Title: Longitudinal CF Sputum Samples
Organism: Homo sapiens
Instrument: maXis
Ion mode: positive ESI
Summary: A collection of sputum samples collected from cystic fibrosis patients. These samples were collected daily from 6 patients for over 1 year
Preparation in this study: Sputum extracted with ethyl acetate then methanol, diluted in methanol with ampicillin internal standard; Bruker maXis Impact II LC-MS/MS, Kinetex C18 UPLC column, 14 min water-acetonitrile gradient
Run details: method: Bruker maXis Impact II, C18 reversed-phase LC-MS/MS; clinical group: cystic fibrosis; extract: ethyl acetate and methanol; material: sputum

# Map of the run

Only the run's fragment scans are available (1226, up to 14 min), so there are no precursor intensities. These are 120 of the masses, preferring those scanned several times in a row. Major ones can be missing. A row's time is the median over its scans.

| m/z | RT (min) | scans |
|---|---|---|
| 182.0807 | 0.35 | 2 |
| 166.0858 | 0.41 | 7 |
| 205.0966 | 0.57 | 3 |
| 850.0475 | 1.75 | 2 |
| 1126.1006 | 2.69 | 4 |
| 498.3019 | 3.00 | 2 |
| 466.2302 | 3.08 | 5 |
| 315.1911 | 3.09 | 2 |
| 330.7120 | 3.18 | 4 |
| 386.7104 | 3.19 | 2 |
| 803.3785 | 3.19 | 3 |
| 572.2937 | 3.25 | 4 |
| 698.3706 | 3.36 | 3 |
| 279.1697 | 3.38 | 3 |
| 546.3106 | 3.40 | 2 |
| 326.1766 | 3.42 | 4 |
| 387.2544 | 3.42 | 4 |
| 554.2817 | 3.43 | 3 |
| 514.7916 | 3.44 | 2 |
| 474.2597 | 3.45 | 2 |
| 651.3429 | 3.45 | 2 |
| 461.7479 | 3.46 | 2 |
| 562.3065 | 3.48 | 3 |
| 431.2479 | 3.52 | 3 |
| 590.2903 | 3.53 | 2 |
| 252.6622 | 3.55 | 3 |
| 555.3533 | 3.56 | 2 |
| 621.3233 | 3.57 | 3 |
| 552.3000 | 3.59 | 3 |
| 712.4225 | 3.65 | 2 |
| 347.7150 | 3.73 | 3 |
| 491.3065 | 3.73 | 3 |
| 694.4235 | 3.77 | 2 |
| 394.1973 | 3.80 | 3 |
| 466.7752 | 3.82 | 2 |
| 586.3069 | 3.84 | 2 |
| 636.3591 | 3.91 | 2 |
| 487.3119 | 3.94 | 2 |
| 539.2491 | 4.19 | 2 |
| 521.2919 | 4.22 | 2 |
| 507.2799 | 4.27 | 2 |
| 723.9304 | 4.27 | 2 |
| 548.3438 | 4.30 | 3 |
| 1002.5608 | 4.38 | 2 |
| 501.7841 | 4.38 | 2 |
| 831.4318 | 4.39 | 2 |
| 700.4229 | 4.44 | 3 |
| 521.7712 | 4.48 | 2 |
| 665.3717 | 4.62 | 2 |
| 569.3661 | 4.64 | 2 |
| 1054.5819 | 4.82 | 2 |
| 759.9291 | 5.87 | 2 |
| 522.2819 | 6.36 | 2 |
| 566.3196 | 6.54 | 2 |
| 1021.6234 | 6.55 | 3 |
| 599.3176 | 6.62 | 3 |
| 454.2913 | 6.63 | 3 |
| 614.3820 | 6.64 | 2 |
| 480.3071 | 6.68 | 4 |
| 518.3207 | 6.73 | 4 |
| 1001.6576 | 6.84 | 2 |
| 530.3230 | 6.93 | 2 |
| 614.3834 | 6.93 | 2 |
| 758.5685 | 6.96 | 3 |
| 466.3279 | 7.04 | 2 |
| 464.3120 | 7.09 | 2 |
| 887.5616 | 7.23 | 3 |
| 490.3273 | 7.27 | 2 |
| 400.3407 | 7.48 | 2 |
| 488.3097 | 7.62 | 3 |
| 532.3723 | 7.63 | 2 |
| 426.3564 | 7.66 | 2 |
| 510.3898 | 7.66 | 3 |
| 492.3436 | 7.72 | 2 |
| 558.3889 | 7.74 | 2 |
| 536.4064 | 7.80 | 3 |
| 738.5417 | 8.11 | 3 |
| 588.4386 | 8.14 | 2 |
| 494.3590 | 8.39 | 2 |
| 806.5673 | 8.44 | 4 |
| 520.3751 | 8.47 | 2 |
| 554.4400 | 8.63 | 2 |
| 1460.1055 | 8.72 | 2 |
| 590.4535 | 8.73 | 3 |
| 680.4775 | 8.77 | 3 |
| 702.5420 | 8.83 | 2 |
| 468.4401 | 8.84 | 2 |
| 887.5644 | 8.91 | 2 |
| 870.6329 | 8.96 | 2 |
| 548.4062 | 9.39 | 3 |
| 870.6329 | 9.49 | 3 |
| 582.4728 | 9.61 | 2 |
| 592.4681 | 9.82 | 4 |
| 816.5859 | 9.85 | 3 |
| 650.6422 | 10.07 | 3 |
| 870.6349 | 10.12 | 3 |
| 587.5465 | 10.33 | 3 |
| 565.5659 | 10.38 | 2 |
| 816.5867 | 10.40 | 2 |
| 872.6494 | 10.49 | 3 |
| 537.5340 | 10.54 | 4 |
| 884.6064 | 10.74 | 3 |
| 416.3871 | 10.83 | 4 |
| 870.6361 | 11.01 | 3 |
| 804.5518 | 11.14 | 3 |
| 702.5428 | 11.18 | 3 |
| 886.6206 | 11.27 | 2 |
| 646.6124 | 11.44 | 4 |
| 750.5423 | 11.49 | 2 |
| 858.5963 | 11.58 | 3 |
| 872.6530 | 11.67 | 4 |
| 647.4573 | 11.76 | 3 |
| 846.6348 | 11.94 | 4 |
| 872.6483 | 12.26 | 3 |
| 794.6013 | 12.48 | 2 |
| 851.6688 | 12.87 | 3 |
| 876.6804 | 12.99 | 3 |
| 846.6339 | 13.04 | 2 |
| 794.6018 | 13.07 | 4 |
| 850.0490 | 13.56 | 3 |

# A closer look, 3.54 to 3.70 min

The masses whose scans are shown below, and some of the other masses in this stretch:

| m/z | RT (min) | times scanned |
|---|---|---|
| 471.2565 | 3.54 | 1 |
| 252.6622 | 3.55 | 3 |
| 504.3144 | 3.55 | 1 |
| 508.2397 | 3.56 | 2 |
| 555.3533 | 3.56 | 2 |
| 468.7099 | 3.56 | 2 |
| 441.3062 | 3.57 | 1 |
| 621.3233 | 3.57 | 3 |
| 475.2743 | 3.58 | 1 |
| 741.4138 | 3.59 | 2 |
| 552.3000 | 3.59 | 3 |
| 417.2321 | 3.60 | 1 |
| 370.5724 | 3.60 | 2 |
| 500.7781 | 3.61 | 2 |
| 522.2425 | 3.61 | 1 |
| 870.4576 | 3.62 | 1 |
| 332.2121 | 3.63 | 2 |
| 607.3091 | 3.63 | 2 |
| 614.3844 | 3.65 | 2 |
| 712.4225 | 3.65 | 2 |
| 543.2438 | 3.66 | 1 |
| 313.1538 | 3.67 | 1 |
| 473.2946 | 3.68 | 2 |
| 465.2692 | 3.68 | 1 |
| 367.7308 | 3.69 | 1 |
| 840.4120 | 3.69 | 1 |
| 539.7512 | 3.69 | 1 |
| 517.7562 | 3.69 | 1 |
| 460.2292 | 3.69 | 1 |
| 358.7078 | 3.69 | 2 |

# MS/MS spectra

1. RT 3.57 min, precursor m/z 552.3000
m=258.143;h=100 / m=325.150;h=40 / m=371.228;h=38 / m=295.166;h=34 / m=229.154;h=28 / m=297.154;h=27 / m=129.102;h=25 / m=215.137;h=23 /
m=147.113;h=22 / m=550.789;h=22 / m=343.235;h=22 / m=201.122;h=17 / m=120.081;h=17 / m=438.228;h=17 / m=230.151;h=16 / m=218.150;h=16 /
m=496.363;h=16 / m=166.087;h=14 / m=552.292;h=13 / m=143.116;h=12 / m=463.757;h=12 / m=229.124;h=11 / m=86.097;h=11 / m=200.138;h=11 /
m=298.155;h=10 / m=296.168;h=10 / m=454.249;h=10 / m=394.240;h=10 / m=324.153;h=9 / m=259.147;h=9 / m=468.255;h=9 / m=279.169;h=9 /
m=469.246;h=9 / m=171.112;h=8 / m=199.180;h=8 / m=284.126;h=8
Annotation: Ion formula probably C26H42N5O8+. This scan alone may not settle the call.
Peak assignments:
  m/z 371.228 C17H31N4O5+
  m/z 325.150 C14H21N4O5+
  m/z 295.166 C18H21N3O+•
  m/z 279.169 C15H23N2O3+
  m/z 229.154 C11H21N2O3+
  m/z 218.150 C9H20N3O3+
  m/z 201.122 C9H17N2O3+
  m/z 200.138 C9H18N3O2+
  m/z 199.180 C11H23N2O+
  m/z 171.112 C8H15N2O2+
  m/z 147.113 C6H15N2O2+
  m/z 129.102 C6H13N2O+
  m/z 120.081 C8H10N+
  m/z 86.097 C5H12N+

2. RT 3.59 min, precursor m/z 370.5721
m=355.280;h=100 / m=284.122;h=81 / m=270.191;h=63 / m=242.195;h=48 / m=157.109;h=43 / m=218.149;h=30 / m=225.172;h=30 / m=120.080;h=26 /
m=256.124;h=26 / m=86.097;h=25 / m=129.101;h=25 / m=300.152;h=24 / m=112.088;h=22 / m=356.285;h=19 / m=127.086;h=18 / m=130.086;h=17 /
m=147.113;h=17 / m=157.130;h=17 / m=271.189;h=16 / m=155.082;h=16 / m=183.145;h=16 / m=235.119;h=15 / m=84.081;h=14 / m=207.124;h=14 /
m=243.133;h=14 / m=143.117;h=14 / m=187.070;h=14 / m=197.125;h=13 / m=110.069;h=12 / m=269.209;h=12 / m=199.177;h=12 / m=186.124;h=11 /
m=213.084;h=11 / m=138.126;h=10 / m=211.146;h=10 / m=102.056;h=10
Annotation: Fragments with one fitting formula: 130.086 C6H12NO2+, 127.086 C6H11N2O+. No confident formula. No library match.

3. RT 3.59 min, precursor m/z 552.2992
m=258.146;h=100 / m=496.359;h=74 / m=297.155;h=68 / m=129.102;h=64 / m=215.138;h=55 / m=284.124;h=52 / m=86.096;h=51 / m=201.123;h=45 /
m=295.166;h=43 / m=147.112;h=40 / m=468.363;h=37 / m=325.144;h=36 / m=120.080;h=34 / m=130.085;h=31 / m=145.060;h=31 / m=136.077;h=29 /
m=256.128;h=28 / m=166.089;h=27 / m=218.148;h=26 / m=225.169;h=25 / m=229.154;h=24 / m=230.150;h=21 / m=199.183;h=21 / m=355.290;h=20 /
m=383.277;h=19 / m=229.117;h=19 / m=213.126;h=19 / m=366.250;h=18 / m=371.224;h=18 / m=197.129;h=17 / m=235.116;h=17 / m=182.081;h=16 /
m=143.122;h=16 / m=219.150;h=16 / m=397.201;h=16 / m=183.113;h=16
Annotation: Ion formula probably C26H42N5O8+.
Peak assignments:
  m/z 383.277 C22H39O5+
  m/z 366.250 C18H32N5O3+
  m/z 297.155 C13H21N4O4+
  m/z 295.166 C18H21N3O+•
  m/z 284.124 C14H20O6+•
  m/z 256.128 C11H18N3O4+
  m/z 235.116 C10H19O6+
  m/z 229.154 C11H21N2O3+
  m/z 229.117 C10H17N2O4+
  m/z 218.148 C9H20N3O3+
  m/z 215.138 C10H19N2O3+
  m/z 213.126 C15H17O+
  m/z 201.123 C9H17N2O3+
  m/z 183.113 C9H15N2O2+
  m/z 182.081 C9H12NO3+
  m/z 147.112 C6H15N2O2+
  m/z 145.060 C5H9N2O3+
  m/z 129.102 C6H13N2O+
  m/z 120.080 C8H10N+
  m/z 86.096 C5H12N+

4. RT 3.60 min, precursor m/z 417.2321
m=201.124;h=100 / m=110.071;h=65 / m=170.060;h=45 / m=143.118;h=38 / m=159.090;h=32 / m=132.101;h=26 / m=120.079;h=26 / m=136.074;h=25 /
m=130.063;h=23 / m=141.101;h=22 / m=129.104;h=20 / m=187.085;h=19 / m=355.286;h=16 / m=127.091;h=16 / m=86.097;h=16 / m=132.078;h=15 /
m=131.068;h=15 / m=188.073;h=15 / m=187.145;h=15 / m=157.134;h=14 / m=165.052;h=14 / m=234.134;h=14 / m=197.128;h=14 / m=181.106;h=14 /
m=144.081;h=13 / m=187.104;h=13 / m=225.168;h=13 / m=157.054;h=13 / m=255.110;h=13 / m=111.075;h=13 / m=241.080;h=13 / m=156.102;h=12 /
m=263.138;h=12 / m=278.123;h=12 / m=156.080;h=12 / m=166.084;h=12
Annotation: Fragments with one fitting formula: 156.080 C11H10N+, 144.081 C10H10N+, 143.118 C7H15N2O+, 141.101 C7H13N2O+, 132.101 C6H14NO2+, 110.071 C5H8N3+. Often a marker: 110.071 (histidine immonium); isomers are possible. No confident formula. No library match.

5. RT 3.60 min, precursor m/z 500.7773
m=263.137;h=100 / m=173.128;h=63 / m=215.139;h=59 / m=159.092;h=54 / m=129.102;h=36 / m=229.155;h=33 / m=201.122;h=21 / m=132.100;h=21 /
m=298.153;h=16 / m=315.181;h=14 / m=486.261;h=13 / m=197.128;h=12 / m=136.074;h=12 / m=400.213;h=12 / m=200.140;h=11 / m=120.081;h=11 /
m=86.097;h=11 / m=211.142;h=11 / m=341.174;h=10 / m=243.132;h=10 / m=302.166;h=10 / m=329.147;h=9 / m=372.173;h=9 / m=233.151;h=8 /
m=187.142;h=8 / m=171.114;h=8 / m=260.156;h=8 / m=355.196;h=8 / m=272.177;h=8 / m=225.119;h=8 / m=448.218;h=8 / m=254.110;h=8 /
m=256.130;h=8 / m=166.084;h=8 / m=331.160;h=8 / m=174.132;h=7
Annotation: Fragments with one fitting formula: 173.128 C8H17N2O2+, 120.081 C8H10N+. No confident formula. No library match.

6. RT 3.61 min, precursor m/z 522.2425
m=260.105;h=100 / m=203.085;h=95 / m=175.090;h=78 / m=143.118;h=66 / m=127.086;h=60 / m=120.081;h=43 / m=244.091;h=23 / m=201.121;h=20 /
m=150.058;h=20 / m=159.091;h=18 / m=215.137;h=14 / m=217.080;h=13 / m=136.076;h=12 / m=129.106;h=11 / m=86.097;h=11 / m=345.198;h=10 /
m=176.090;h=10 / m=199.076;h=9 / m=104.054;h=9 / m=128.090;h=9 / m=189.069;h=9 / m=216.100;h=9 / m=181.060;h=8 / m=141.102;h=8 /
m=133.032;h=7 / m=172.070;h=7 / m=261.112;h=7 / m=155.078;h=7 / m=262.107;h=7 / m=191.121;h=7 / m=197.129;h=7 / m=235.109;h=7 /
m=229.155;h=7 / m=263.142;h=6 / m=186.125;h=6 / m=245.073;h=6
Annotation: Ion formula probably C21H40N5O6S2+.
Peak assignments:
  m/z 345.198 C20H29N2OS+
  m/z 261.112 C15H17O4+
  m/z 244.091 C15H16OS+•
  m/z 217.080 C6H11N5O4+•
  m/z 197.129 C10H17N2O2+
  m/z 191.121 C8H19N2OS+
  m/z 181.060 C8H9N2O3+
  m/z 175.090 C7H15N2OS+
  m/z 172.070 C6H10N3O3+
  m/z 159.091 C10H11N2+
  m/z 150.058 C5H12NO2S+
  m/z 143.118 C7H15N2O+
  m/z 141.102 C7H13N2O+
  m/z 133.032 C5H9O2S+
  m/z 127.086 C6H11N2O+
  m/z 120.081 C8H10N+
  m/z 86.097 C5H12N+

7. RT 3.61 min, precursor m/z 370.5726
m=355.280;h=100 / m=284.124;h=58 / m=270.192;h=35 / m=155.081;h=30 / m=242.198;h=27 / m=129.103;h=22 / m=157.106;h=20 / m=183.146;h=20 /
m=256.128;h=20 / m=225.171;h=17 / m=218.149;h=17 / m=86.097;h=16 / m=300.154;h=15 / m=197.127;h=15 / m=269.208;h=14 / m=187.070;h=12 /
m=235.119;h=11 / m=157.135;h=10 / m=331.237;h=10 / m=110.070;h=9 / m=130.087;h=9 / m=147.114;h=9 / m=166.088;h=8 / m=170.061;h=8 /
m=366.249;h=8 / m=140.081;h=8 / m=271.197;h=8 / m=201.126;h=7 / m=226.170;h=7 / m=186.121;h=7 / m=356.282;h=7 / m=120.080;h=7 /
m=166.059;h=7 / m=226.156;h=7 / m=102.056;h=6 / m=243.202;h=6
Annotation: Fragments with one fitting formula: 155.081 C7H11N2O2+, 120.080 C8H10N+, 86.097 C5H12N+. Often a marker: 86.097 (leucine or isoleucine immonium); isomers are possible. No confident formula. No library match.

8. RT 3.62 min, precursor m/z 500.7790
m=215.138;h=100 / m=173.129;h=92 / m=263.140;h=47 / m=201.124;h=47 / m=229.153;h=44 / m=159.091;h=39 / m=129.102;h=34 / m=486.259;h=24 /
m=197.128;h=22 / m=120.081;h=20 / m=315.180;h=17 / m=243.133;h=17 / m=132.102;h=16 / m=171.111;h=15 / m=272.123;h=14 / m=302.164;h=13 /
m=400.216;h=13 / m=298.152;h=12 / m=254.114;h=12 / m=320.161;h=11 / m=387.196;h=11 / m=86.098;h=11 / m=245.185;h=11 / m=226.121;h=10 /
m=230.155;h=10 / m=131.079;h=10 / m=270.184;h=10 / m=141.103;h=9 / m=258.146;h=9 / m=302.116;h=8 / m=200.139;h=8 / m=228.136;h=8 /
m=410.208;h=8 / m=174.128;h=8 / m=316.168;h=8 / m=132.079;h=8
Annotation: Fragments with one fitting formula: 174.128 C12H16N+, 159.091 C10H11N2+, 132.102 C6H14NO2+, 129.102 C6H13N2O+, 120.081 C8H10N+. Often a marker: 159.091 (tryptophan immonium), 120.081 (phenylalanine immonium); isomers are possible. No confident formula. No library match.

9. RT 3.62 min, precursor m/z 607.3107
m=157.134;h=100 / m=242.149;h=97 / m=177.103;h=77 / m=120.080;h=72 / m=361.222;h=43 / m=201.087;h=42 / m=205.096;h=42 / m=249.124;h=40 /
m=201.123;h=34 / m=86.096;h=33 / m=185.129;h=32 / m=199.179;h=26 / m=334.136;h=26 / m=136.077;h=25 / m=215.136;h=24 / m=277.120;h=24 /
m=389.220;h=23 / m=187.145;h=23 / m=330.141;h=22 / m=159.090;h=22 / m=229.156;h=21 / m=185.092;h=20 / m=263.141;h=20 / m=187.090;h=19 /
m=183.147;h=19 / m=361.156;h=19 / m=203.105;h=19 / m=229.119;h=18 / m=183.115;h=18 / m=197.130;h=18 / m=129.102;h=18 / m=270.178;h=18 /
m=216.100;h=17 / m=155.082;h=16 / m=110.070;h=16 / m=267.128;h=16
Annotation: Fragments with one fitting formula: 129.102 C6H13N2O+, 120.080 C8H10N+, 110.070 C5H8N3+, 86.096 C5H12N+. Often a marker: 120.080 (phenylalanine immonium), 110.070 (histidine immonium), 86.096 (leucine or isoleucine immonium); isomers are possible. No confident formula. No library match.

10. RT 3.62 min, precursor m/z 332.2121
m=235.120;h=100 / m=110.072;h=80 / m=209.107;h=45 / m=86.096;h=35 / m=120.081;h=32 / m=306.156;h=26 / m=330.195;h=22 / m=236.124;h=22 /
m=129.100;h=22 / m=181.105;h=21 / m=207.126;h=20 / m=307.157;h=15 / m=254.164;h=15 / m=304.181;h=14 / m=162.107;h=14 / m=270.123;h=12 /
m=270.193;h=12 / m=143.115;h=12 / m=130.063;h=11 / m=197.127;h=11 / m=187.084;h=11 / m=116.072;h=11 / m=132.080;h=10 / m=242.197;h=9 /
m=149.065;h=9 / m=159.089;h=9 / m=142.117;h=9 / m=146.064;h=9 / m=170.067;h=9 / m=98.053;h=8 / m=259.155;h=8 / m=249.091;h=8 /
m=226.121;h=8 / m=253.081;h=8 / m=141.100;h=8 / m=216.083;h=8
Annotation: Losses from the precursor: C2H4 to 304.181. Fragments with one fitting formula: 132.080 C9H10N+, 120.081 C8H10N+. Often a marker: 120.081 (phenylalanine immonium); isomers are possible. No confident formula. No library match.

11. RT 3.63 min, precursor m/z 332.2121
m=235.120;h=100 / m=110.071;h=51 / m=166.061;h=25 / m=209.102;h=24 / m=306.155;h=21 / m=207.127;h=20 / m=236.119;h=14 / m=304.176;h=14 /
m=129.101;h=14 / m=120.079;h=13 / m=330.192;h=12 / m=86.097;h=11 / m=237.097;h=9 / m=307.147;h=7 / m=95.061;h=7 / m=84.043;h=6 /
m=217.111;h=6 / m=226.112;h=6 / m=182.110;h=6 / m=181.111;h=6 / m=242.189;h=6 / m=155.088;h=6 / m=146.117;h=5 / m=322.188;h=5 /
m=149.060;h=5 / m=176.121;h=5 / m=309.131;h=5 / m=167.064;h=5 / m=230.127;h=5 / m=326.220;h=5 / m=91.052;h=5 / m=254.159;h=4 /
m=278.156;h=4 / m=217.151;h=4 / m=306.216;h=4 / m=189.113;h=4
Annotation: Fragments with one fitting formula: 129.101 C6H13N2O+, 110.071 C5H8N3+. Often a marker: 110.071 (histidine immonium); isomers are possible. No confident formula. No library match.

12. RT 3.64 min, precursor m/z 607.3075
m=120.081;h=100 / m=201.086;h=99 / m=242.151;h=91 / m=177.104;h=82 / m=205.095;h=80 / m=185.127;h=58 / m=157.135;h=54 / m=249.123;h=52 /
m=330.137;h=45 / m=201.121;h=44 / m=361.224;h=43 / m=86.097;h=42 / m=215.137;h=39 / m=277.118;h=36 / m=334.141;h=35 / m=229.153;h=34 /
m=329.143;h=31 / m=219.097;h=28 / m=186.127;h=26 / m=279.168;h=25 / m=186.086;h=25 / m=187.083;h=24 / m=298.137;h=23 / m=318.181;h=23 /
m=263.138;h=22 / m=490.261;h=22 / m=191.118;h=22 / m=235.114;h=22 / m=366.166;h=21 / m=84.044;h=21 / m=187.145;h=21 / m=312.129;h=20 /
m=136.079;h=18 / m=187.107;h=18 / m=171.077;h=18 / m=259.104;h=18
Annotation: C28H43N6O9+; most likely C28H42N6O9 as [M+H]+. No structure assigned. This scan alone may not settle the call.
Peak assignments:
  m/z 490.261 C21H38N4O9+•
  m/z 334.141 C18H22O6+•
  m/z 318.181 C19H26O4+•
  m/z 312.129 C12H18N5O5+
  m/z 298.137 C11H18N6O4+•
  m/z 279.168 C13H21N5O2+•
  m/z 263.138 C14H19N2O3+
  m/z 259.104 C11H17NO6+•
  m/z 249.123 C13H17N2O3+
  m/z 235.114 C6H15N6O4+
  m/z 219.097 C8H15N2O5+
  m/z 205.095 C9H11N5O+•
  m/z 201.086 C8H13N2O4+
  m/z 191.118 C11H15N2O+
  m/z 187.107 C8H15N2O3+
  m/z 186.127 C13H16N+
  m/z 185.127 C9H17N2O2+
  m/z 171.077 C7H11N2O3+
  m/z 120.081 C8H10N+
  m/z 86.097 C5H12N+
  m/z 84.044 C4H6NO+

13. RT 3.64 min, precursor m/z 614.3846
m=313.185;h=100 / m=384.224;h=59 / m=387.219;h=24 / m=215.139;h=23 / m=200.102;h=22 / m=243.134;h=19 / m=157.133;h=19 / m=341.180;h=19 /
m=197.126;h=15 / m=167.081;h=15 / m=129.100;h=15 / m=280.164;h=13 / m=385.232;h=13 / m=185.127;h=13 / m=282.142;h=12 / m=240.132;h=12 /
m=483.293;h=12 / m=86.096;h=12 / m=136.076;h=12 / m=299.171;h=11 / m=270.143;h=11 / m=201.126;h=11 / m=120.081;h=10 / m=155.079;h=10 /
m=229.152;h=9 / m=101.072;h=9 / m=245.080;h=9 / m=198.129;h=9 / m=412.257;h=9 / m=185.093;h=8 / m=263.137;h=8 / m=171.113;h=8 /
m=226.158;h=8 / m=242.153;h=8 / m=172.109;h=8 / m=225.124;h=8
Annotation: Tentatively CCC(C)C(NC(=O)C(NC(=O)C(C)NC(=O)C(C)N)C(C)C)C(=O)NC(CCC(N)=O)C(=O)NC(CC(C)C)C(=O)O or a related isomer (C28H51N7O8, [M+H]+). Likely class: Carboxylic acids and derivatives.
Peak assignments:
  m/z 387.219 C12H31N6O8+
  m/z 385.232 C19H33N2O6+
  m/z 384.224 C17H30N5O5+
  m/z 341.180 C15H25N4O5+
  m/z 299.171 C15H25NO5+•
  m/z 282.142 C11H18N6O3+•
  m/z 280.164 C14H22N3O3+
  m/z 270.143 C12H20N3O4+
  m/z 263.137 C14H19N2O3+
  m/z 245.080 C14H13O4+
  m/z 243.134 C12H15N6+
  m/z 242.153 C16H20NO+
  m/z 240.132 C9H16N6O2+•
  m/z 226.158 C16H20N+
  m/z 215.139 C10H19N2O3+
  m/z 201.126 C14H17O+
  m/z 200.102 C8H14N3O3+
  m/z 197.126 C8H15N5O+•
  m/z 185.127 C9H17N2O2+
  m/z 171.113 C8H15N2O2+
  m/z 167.081 C8H11N2O2+
  m/z 157.133 C8H17N2O+
  m/z 136.076 C8H10NO+
  m/z 120.081 C8H10N+
  m/z 86.096 C5H12N+

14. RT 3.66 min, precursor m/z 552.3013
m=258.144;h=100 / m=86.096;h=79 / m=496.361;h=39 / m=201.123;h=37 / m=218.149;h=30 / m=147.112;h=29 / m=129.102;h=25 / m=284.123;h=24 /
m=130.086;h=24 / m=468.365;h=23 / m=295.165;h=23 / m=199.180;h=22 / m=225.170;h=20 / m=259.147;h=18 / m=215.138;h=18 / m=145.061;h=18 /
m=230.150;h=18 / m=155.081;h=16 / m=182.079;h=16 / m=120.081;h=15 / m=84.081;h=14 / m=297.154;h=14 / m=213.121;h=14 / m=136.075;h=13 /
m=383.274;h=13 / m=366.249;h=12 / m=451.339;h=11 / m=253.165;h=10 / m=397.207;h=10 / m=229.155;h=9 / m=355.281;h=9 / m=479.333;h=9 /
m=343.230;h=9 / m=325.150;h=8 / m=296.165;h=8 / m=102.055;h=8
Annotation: Ion formula probably C26H42N5O8+.
Peak assignments:
  m/z 397.207 C18H29N4O6+
  m/z 366.249 C18H32N5O3+
  m/z 325.150 C14H21N4O5+
  m/z 295.165 C15H23N2O4+
  m/z 284.123 C12H18N3O5+
  m/z 258.144 C11H20N3O4+
  m/z 253.165 C12H21N4O2+
  m/z 229.155 C11H21N2O3+
  m/z 225.170 C11H21N4O+
  m/z 218.149 C9H20N3O3+
  m/z 215.138 C10H19N2O3+
  m/z 213.121 C8H15N5O2+•
  m/z 201.123 C9H17N2O3+
  m/z 199.180 C11H23N2O+
  m/z 182.079 C7H10N4O2+•
  m/z 155.081 C7H11N2O2+
  m/z 147.112 C6H15N2O2+
  m/z 145.061 C5H9N2O3+
  m/z 136.075 C8H10NO+
  m/z 130.086 C6H12NO2+
  m/z 129.102 C6H13N2O+
  m/z 120.081 C8H10N+
  m/z 102.055 C4H8NO2+
  m/z 86.096 C5H12N+
  m/z 84.081 C5H10N+

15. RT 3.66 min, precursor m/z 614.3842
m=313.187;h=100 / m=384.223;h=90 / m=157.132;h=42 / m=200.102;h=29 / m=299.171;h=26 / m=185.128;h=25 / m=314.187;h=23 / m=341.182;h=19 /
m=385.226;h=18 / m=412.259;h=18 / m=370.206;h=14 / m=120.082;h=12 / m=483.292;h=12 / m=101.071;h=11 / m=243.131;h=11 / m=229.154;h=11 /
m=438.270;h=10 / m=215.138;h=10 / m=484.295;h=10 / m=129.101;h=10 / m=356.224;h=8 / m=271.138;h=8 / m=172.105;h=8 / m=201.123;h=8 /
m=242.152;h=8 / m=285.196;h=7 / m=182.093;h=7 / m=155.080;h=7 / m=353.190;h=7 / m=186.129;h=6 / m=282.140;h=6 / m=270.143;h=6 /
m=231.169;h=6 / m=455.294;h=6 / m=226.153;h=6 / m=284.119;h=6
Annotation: Tentatively CCC(C)C(NC(=O)C(NC(=O)C(C)NC(=O)C(C)N)C(C)C)C(=O)NC(CCC(N)=O)C(=O)NC(CC(C)C)C(=O)O or a related isomer (C28H51N7O8, [M+H]+). Likely class: Carboxylic acids and derivatives.
Peak assignments:
  m/z 483.292 C22H39N6O6+
  m/z 438.270 C21H36N5O5+
  m/z 384.223 C17H30N5O5+
  m/z 370.206 C16H28N5O5+
  m/z 356.224 C11H30N7O6+
  m/z 353.190 C14H29N2O8+
  m/z 341.182 C15H25N4O5+
  m/z 314.187 C20H26O3+•
  m/z 299.171 C13H23N4O4+
  m/z 285.196 C18H25N2O+
  m/z 284.119 C7H18N5O7+
  m/z 282.140 C8H20N5O6+
  m/z 271.138 C10H23O8+
  m/z 270.143 C12H20N3O4+
  m/z 243.131 C9H17N5O3+•
  m/z 231.169 C11H23N2O3+
  m/z 229.154 C11H21N2O3+
  m/z 215.138 C10H19N2O3+
  m/z 201.123 C9H17N2O3+
  m/z 200.102 C8H14N3O3+
  m/z 185.128 C9H17N2O2+
  m/z 157.132 C8H17N2O+
  m/z 155.080 C7H11N2O2+
  m/z 129.101 C6H13N2O+
  m/z 101.071 C4H9N2O+

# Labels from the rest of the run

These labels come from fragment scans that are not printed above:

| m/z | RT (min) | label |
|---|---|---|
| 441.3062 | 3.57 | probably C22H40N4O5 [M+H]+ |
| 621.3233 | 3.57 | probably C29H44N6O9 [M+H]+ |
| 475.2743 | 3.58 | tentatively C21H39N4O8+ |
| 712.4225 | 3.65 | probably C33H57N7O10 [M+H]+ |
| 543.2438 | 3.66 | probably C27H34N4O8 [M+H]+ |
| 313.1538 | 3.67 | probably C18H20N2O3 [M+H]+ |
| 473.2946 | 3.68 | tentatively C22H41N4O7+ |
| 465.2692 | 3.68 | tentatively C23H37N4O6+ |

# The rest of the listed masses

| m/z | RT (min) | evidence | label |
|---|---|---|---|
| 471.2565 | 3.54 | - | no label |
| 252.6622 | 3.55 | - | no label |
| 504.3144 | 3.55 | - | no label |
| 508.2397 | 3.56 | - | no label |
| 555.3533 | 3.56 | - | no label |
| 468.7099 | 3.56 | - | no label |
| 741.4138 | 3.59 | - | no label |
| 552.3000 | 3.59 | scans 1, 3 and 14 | tentatively C26H42N5O8+ |
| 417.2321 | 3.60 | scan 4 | no label |
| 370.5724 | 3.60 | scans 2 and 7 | no label |
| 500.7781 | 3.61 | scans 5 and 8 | no label |
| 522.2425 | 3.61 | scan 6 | tentatively C21H40N5O6S2+ |
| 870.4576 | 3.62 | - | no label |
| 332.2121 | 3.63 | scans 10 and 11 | no label |
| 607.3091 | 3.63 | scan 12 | probably C28H42N6O9 [M+H]+ |
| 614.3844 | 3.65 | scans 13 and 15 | tentatively CCC(C)C(NC(=O)C(NC(=O)C(C)NC(=O)C(C)N)C(C)C)C(=O)NC(CCC(N)=O)C(=O)NC(CC(C)C)C(=O)O or an isomer, C28H51N7O8 [M+H]+ |
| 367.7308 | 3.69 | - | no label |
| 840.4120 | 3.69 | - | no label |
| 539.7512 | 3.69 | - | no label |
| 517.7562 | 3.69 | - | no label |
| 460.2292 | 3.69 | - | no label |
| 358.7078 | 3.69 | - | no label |